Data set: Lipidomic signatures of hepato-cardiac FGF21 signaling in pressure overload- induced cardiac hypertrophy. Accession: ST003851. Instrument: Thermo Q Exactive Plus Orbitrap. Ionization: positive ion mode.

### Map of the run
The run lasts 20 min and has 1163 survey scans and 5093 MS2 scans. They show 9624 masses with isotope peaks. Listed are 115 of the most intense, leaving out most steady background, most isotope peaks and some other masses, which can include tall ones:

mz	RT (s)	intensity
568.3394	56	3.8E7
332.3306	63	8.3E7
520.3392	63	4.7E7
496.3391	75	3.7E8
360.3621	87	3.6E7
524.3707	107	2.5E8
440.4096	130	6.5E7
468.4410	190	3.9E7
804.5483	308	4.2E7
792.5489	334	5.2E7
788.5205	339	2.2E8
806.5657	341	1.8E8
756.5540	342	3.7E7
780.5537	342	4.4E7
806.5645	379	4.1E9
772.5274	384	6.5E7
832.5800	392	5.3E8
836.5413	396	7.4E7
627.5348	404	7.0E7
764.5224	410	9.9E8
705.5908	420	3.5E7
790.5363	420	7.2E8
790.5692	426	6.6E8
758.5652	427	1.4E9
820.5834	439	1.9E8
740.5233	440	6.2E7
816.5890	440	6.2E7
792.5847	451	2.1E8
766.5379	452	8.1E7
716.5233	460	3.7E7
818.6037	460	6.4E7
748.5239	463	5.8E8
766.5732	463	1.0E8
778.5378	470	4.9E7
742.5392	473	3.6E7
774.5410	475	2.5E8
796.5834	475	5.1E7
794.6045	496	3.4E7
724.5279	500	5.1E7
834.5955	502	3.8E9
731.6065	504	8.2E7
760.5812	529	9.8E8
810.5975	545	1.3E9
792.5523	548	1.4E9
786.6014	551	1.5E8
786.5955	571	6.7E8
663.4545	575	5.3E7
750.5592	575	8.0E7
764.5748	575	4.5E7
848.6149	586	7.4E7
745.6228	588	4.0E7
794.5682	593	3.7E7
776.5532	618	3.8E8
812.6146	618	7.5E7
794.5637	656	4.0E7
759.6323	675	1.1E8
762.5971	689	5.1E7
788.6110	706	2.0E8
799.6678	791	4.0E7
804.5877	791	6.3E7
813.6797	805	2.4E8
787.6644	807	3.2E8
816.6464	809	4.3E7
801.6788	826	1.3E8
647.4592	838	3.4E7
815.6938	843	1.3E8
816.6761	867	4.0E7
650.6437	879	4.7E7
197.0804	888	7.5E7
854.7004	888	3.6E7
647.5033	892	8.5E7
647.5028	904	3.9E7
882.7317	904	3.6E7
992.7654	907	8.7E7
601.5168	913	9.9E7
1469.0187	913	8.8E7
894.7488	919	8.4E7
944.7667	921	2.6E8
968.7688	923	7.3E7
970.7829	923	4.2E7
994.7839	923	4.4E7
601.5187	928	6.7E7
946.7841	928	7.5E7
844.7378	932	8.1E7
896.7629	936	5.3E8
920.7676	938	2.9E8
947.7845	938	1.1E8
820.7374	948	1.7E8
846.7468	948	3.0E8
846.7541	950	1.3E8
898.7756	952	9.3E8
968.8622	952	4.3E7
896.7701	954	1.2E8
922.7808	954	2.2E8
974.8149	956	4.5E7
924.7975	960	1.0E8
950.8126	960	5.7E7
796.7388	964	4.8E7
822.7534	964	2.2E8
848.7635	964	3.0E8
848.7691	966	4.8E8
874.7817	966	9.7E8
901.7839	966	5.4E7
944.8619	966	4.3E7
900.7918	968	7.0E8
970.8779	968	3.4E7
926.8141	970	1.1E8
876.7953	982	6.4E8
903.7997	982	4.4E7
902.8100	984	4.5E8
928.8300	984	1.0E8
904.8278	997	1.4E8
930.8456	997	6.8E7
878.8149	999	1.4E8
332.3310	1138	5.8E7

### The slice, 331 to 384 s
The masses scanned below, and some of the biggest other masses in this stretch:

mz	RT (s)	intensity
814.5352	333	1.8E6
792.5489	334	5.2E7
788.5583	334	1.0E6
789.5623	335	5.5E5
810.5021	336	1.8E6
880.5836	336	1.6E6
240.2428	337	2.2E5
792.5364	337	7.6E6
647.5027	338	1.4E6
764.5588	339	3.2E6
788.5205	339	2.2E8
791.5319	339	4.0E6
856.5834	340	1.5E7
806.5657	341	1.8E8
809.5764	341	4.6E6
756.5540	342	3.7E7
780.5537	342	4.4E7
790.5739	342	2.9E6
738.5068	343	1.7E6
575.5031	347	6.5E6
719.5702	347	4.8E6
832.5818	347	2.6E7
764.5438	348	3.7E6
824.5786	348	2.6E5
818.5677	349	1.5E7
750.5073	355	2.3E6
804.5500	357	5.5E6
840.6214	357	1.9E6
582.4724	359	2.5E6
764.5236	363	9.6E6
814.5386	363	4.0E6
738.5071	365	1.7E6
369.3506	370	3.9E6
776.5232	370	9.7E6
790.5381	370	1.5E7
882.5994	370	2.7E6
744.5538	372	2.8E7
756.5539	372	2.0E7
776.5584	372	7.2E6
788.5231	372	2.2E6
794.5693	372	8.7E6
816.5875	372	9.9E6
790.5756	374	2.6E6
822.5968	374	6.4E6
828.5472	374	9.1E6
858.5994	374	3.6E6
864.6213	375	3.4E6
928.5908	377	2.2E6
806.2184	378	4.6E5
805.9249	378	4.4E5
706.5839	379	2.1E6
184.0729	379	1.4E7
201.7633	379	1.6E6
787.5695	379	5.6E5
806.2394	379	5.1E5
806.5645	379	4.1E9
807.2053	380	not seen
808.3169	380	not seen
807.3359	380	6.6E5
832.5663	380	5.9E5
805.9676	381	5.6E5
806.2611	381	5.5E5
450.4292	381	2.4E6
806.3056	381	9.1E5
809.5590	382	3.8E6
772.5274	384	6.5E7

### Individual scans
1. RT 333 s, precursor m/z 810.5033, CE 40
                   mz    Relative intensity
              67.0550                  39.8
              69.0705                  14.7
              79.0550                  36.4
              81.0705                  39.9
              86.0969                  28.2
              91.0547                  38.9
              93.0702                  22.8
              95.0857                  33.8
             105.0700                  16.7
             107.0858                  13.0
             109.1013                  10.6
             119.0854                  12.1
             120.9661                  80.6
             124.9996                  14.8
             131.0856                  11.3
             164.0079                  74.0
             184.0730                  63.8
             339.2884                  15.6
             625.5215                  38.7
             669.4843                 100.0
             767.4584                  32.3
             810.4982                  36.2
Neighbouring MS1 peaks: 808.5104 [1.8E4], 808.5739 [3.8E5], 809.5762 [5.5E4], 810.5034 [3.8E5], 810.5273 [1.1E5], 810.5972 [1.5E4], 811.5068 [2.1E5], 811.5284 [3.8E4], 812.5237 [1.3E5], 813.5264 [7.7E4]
Peaks explained: 164.0079 C2H8NNaO4P+, 81.0705 C6H9+, 67.0550 C5H7+. Best ion formula, uncertain: C45H74NNaO8P+. Confidence 0.75. Likely class: Glycerophospholipids.

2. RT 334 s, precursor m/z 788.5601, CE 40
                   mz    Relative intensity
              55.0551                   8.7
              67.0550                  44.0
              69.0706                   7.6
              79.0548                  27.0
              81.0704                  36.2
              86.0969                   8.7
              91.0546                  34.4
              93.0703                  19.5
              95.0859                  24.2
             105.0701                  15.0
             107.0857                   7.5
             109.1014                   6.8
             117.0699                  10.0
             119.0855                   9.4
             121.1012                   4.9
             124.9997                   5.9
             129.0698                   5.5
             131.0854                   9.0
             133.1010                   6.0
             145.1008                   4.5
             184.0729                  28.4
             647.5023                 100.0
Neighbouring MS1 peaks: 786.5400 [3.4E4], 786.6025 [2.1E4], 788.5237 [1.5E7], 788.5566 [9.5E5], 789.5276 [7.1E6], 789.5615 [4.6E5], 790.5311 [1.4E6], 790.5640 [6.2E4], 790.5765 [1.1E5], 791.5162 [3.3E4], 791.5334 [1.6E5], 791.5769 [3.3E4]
Peaks explained: 91.0546 C7H7+, 81.0704 C6H9+, 67.0550 C5H7+. Best ion formula, uncertain: C46H79NO7P+. Confidence 0.60. The spectrum may be mixed.

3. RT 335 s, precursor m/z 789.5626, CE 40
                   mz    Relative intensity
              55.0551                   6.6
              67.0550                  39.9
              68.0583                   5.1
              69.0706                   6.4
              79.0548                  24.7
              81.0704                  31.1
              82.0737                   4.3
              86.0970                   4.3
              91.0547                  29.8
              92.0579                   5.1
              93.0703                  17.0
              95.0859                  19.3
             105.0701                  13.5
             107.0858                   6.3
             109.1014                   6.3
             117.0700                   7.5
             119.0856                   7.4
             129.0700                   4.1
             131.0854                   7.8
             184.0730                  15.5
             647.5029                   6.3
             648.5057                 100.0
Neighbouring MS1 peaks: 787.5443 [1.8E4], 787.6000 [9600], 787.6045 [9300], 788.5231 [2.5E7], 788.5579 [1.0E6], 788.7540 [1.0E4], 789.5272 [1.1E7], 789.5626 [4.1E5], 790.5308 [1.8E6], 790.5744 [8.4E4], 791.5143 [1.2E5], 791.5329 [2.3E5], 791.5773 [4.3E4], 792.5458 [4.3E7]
Best ion formula, uncertain: C43H82O10P+. Another ion of the same compound would help confirm this. Confidence 0.54. The spectrum may be mixed.

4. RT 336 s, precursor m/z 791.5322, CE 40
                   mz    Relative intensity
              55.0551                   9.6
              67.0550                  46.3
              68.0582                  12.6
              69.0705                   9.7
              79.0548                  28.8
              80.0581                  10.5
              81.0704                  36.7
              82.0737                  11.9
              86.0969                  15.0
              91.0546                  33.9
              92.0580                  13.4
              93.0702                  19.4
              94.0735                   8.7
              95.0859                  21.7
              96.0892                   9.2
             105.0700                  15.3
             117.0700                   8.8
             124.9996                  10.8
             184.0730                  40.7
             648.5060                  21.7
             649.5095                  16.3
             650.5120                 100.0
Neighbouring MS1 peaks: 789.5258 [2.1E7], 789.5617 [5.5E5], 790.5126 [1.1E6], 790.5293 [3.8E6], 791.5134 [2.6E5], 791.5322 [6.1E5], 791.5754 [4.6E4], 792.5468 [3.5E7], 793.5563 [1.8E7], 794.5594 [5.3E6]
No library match. No confident formula. By mass alone: 95.0859 C7H11+, 91.0546 C7H7+, 81.0704 C6H9+, 79.0548 C6H7+, 67.0550 C5H7+. Possible markers: 91.0546 (benzyl or tropylium).

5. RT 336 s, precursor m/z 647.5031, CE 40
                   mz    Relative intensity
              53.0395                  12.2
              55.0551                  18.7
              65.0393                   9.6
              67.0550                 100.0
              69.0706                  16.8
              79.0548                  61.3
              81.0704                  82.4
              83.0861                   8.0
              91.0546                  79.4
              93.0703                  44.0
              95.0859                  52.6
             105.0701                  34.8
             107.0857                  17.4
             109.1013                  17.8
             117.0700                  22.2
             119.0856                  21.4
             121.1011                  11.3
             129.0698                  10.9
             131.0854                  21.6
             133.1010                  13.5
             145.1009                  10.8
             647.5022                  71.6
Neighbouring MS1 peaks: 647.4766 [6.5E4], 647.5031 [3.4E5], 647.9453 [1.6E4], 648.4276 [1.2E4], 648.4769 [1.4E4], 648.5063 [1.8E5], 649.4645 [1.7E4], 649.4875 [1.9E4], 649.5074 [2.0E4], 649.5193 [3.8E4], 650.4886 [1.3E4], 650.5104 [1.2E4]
Assigned ions: 91.0546 C7H7+, 81.0704 C6H9+, 67.0550 C5H7+. C43H67O4+; most likely C43H68O5 as [M+H-H2O]+. No structure assigned. Confidence 0.88.

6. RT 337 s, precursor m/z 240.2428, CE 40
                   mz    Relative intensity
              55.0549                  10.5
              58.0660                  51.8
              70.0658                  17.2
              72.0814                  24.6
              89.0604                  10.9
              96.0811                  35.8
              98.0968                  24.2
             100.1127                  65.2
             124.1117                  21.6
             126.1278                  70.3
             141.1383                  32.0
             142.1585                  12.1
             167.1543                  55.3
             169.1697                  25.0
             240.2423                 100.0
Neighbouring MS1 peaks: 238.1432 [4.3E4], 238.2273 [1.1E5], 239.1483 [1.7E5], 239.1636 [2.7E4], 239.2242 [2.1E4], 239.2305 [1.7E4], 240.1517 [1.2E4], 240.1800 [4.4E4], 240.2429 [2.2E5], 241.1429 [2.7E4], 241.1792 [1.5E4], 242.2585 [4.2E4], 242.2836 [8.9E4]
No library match. Ranked ion formulas (unconfirmed): C14H30N3+ 0.78. Top candidate: [M+H]+ of C14H29N3. Under C14H30N3+: assigned ions: 126.1278 C8H16N+, 100.1127 C6H14N+.

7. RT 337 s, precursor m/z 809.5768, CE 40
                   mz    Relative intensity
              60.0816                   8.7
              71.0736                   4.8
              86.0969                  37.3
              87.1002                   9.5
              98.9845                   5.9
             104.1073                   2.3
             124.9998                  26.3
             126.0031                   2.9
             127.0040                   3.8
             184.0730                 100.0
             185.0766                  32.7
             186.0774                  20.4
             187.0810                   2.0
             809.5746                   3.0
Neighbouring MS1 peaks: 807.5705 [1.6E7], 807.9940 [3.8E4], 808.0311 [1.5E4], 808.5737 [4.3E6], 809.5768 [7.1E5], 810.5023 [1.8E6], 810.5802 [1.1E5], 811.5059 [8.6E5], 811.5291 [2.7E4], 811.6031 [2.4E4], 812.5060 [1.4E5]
Best ion formula, uncertain: C45H82N2O8P+.

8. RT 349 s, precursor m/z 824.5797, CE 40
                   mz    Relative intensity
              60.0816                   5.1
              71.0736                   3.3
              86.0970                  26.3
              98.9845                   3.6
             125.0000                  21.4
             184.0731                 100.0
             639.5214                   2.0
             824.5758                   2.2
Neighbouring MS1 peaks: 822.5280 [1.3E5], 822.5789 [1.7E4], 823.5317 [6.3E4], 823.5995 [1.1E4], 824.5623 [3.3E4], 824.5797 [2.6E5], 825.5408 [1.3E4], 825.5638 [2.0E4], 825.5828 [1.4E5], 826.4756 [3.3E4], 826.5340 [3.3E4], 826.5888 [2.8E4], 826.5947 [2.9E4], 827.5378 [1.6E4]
Lipid PC 38:5;O (C46H82NO9P, [M+H]+); chains and positions are not fixed. Confidence 0.94.

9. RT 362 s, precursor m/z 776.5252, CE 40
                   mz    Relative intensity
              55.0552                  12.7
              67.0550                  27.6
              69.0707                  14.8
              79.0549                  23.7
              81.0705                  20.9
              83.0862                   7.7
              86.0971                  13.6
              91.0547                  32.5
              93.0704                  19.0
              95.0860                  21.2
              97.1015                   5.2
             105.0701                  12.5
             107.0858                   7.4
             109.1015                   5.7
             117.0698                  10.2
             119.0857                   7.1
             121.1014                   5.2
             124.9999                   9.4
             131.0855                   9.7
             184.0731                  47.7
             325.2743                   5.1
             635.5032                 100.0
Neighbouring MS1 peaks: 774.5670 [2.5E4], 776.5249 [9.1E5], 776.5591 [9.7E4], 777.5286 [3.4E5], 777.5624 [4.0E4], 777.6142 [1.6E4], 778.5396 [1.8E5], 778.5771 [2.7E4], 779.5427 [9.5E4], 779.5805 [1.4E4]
Fragment formulas: 184.0731 C5H15NO4P+, 91.0547 C7H7+. Ion formula C44H75NO8P+; adduct and structure open. Confidence 1.00. Likely class: Glycerophospholipids.

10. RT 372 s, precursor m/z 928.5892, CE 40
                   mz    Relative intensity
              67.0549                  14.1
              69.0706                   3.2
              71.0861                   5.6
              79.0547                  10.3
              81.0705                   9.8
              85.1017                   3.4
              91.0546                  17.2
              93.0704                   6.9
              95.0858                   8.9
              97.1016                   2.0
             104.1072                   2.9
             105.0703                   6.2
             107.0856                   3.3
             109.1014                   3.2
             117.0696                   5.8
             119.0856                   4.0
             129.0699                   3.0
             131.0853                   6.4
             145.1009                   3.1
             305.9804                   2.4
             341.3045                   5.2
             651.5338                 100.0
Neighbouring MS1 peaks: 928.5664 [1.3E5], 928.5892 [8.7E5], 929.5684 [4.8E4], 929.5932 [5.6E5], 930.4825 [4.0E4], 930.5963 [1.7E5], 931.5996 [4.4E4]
Peaks explained: 91.0546 C7H7+, 81.0705 C6H9+, 79.0547 C6H7+, 67.0549 C5H7+. Lipid: PI 40:6 (C49H83O13P, [M+NH4]+). Only the total of carbons and double bonds is known.

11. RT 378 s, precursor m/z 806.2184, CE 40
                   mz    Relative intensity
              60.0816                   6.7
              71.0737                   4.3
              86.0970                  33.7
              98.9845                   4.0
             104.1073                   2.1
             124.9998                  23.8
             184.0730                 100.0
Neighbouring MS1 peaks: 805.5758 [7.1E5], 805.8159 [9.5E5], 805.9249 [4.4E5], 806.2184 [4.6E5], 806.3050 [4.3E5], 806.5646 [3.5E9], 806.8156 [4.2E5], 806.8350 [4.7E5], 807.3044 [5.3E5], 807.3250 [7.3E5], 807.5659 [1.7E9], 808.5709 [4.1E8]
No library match. No confident formula. By mass alone: 86.0970 C5H12N+, 60.0816 C3H10N+. The spectrum may be mixed.

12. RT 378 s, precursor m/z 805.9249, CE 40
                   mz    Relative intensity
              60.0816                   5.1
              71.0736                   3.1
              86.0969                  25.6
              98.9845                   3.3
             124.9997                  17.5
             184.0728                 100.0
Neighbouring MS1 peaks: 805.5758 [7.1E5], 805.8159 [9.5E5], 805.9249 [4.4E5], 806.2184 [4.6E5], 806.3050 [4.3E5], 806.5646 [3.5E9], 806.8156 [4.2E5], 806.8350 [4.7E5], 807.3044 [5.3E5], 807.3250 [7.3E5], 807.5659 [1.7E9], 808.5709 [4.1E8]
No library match. No confident formula. By mass alone: 86.0969 C5H12N+, 60.0816 C3H10N+. The spectrum may be mixed.

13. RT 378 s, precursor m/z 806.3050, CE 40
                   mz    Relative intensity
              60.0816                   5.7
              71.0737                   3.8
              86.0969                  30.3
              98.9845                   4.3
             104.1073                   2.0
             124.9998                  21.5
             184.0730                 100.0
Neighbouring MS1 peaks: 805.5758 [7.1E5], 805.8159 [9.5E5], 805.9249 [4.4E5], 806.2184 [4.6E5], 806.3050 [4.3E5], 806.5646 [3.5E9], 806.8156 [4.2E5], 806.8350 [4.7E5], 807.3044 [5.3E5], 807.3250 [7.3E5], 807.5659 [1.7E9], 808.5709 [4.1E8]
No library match. No confident formula. By mass alone: 86.0969 C5H12N+, 60.0816 C3H10N+. The spectrum may be mixed.

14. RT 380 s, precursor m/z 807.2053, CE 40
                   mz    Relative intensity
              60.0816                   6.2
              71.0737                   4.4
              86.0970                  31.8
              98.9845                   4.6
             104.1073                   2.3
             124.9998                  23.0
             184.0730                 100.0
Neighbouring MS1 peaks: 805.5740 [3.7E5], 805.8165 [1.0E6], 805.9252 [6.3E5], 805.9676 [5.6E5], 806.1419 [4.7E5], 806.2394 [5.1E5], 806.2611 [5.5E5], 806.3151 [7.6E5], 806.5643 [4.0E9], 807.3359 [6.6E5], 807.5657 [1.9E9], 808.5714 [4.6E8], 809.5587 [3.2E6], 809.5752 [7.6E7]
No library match. No confident formula. By mass alone: 86.0970 C5H12N+, 60.0816 C3H10N+.

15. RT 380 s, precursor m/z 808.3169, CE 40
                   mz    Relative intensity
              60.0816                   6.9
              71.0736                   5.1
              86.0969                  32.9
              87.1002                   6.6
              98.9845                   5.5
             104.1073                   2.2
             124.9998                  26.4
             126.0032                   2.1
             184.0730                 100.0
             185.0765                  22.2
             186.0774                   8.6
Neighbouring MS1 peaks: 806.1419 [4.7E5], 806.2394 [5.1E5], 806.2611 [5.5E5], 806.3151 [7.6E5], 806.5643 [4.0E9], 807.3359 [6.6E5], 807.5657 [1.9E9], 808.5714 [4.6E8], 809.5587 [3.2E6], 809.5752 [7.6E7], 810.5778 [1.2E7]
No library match. No confident formula. By mass alone: 86.0969 C5H12N+, 60.0816 C3H10N+.

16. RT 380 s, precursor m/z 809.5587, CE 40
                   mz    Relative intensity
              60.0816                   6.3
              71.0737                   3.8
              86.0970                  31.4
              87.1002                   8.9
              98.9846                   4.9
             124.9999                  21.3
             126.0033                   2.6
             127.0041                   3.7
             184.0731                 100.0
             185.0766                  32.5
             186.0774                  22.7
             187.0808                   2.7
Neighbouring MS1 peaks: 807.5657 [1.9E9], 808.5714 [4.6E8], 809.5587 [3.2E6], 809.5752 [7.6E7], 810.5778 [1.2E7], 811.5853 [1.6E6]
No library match. No confident formula. By mass alone: 86.0970 C5H12N+, 60.0816 C3H10N+. The spectrum may be mixed.

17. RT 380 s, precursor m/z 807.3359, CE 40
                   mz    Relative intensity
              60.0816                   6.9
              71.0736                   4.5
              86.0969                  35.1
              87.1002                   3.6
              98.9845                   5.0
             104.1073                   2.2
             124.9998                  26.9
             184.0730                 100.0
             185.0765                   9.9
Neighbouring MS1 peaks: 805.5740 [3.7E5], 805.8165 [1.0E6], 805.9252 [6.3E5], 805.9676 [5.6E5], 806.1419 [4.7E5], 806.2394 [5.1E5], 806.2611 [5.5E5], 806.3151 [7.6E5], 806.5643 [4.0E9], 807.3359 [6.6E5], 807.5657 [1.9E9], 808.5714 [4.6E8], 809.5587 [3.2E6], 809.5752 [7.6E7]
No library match. No confident formula. By mass alone: 86.0969 C5H12N+, 60.0816 C3H10N+. The spectrum may be mixed.

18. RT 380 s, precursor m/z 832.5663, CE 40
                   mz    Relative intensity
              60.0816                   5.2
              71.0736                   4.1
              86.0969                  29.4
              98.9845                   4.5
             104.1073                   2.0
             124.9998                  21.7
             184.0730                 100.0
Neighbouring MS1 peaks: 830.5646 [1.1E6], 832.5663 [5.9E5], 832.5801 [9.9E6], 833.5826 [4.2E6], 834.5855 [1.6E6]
Best ion formula, uncertain: C44H83NO11P+. Confidence 0.72. Likely class: Glycerophospholipids. The spectrum may be mixed.

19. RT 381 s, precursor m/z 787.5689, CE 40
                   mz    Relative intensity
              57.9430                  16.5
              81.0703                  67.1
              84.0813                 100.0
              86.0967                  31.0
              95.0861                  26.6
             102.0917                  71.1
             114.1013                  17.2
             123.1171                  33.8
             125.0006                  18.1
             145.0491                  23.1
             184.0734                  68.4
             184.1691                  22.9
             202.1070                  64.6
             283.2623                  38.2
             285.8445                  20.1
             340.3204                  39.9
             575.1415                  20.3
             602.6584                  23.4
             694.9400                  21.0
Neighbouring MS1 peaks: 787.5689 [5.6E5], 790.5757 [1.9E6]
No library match. No confident formula. By mass alone: 123.1171 C9H15+, 95.0861 C7H11+, 86.0967 C5H12N+, 84.0813 C5H10N+, 81.0703 C6H9+. Possible markers: 84.0813 (lysine or pipecolate immonium).

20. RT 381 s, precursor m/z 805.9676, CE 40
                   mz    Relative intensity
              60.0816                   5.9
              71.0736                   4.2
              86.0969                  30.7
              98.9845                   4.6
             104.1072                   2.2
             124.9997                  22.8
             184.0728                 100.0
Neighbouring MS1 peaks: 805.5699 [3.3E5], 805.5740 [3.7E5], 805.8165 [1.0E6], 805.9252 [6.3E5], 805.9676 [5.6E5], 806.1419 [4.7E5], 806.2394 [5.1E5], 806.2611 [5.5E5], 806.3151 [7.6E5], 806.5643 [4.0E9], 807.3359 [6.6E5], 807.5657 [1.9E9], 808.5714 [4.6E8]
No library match. No confident formula. By mass alone: 86.0969 C5H12N+, 60.0816 C3H10N+. The spectrum may be mixed.

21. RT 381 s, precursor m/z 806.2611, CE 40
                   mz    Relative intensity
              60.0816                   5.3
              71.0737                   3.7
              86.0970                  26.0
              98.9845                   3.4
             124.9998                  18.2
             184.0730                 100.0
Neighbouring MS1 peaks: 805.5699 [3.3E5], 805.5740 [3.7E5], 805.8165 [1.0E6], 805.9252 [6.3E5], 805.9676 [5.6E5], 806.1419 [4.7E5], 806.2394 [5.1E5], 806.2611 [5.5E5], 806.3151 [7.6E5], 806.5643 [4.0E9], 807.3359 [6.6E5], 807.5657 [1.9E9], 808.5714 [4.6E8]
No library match. No confident formula. By mass alone: 86.0970 C5H12N+, 60.0816 C3H10N+. The spectrum may be mixed.

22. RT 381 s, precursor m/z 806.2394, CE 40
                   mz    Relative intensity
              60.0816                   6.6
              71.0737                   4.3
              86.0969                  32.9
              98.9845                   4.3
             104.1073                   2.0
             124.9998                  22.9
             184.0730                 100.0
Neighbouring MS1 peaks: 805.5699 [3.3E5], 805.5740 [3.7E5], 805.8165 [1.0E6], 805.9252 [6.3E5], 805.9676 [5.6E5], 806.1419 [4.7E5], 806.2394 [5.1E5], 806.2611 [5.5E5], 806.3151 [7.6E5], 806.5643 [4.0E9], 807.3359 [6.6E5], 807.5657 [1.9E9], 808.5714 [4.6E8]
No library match. No confident formula. By mass alone: 86.0969 C5H12N+, 60.0816 C3H10N+. The spectrum may be mixed.

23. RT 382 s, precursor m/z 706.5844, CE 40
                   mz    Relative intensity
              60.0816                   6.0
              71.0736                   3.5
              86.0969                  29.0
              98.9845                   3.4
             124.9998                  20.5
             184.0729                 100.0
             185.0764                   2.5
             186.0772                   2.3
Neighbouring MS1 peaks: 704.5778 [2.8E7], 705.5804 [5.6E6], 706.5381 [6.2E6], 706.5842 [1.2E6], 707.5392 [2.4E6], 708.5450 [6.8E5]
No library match. Ranked ion formulas (unconfirmed): C38H81N3O6P+ 0.34. By mass alone: 86.0969 C5H12N+, 60.0816 C3H10N+. The spectrum may be mixed.

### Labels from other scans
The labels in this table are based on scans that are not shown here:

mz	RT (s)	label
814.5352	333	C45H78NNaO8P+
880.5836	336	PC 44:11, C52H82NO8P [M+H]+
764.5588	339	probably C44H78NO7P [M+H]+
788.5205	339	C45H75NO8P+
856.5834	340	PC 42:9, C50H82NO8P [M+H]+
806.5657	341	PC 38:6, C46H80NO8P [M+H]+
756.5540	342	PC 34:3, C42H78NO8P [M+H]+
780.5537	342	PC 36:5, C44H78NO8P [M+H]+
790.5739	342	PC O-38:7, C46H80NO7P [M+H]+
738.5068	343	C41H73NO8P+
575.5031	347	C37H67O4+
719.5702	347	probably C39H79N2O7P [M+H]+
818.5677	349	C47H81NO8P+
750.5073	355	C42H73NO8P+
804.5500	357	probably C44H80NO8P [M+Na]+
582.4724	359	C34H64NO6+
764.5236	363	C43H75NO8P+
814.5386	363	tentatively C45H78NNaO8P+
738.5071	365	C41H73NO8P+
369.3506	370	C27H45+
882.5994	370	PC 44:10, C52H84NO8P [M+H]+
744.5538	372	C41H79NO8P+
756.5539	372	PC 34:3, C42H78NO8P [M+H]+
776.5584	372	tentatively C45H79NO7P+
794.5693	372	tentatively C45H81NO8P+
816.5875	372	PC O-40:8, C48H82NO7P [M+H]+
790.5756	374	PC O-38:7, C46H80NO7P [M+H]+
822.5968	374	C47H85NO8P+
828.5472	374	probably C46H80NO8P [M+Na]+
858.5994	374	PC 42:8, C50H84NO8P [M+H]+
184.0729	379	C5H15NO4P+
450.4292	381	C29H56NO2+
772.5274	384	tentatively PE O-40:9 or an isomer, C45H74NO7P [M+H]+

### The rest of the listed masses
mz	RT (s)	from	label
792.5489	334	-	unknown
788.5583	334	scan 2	tentatively C46H79NO7P+ (the spectrum may be mixed)
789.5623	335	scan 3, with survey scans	probably an isotope peak of 788.5583, and not the ion that its scan alone suggests
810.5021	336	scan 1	tentatively C45H74NNaO8P+
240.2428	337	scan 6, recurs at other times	unknown (perhaps background, or a peak's tail)
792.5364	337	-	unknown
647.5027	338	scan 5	probably C43H68O5 [M+H-H2O]+
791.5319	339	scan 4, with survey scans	probably an isotope peak of 788.5205
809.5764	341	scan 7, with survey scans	probably an isotope peak of 806.5657, and not the ion that its scan alone suggests
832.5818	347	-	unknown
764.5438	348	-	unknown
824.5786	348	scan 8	PC 38:5;O, C46H82NO9P [M+H]+
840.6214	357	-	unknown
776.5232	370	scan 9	C44H75NO8P+
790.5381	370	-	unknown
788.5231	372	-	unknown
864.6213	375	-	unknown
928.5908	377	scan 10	PI 40:6, C49H83O13P [M+NH4]+
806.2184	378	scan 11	unknown
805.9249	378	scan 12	unknown
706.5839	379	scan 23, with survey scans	probably an isotope peak of 703.5751
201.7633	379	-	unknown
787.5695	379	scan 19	unknown
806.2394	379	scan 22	unknown
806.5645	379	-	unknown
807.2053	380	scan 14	unknown
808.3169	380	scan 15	unknown
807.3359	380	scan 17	unknown
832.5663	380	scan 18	tentatively C44H83NO11P+ (the spectrum may be mixed)
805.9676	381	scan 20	unknown
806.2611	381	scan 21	unknown
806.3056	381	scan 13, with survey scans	probably an isotope peak of 805.8056
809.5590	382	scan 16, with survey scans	probably an isotope peak of 806.5645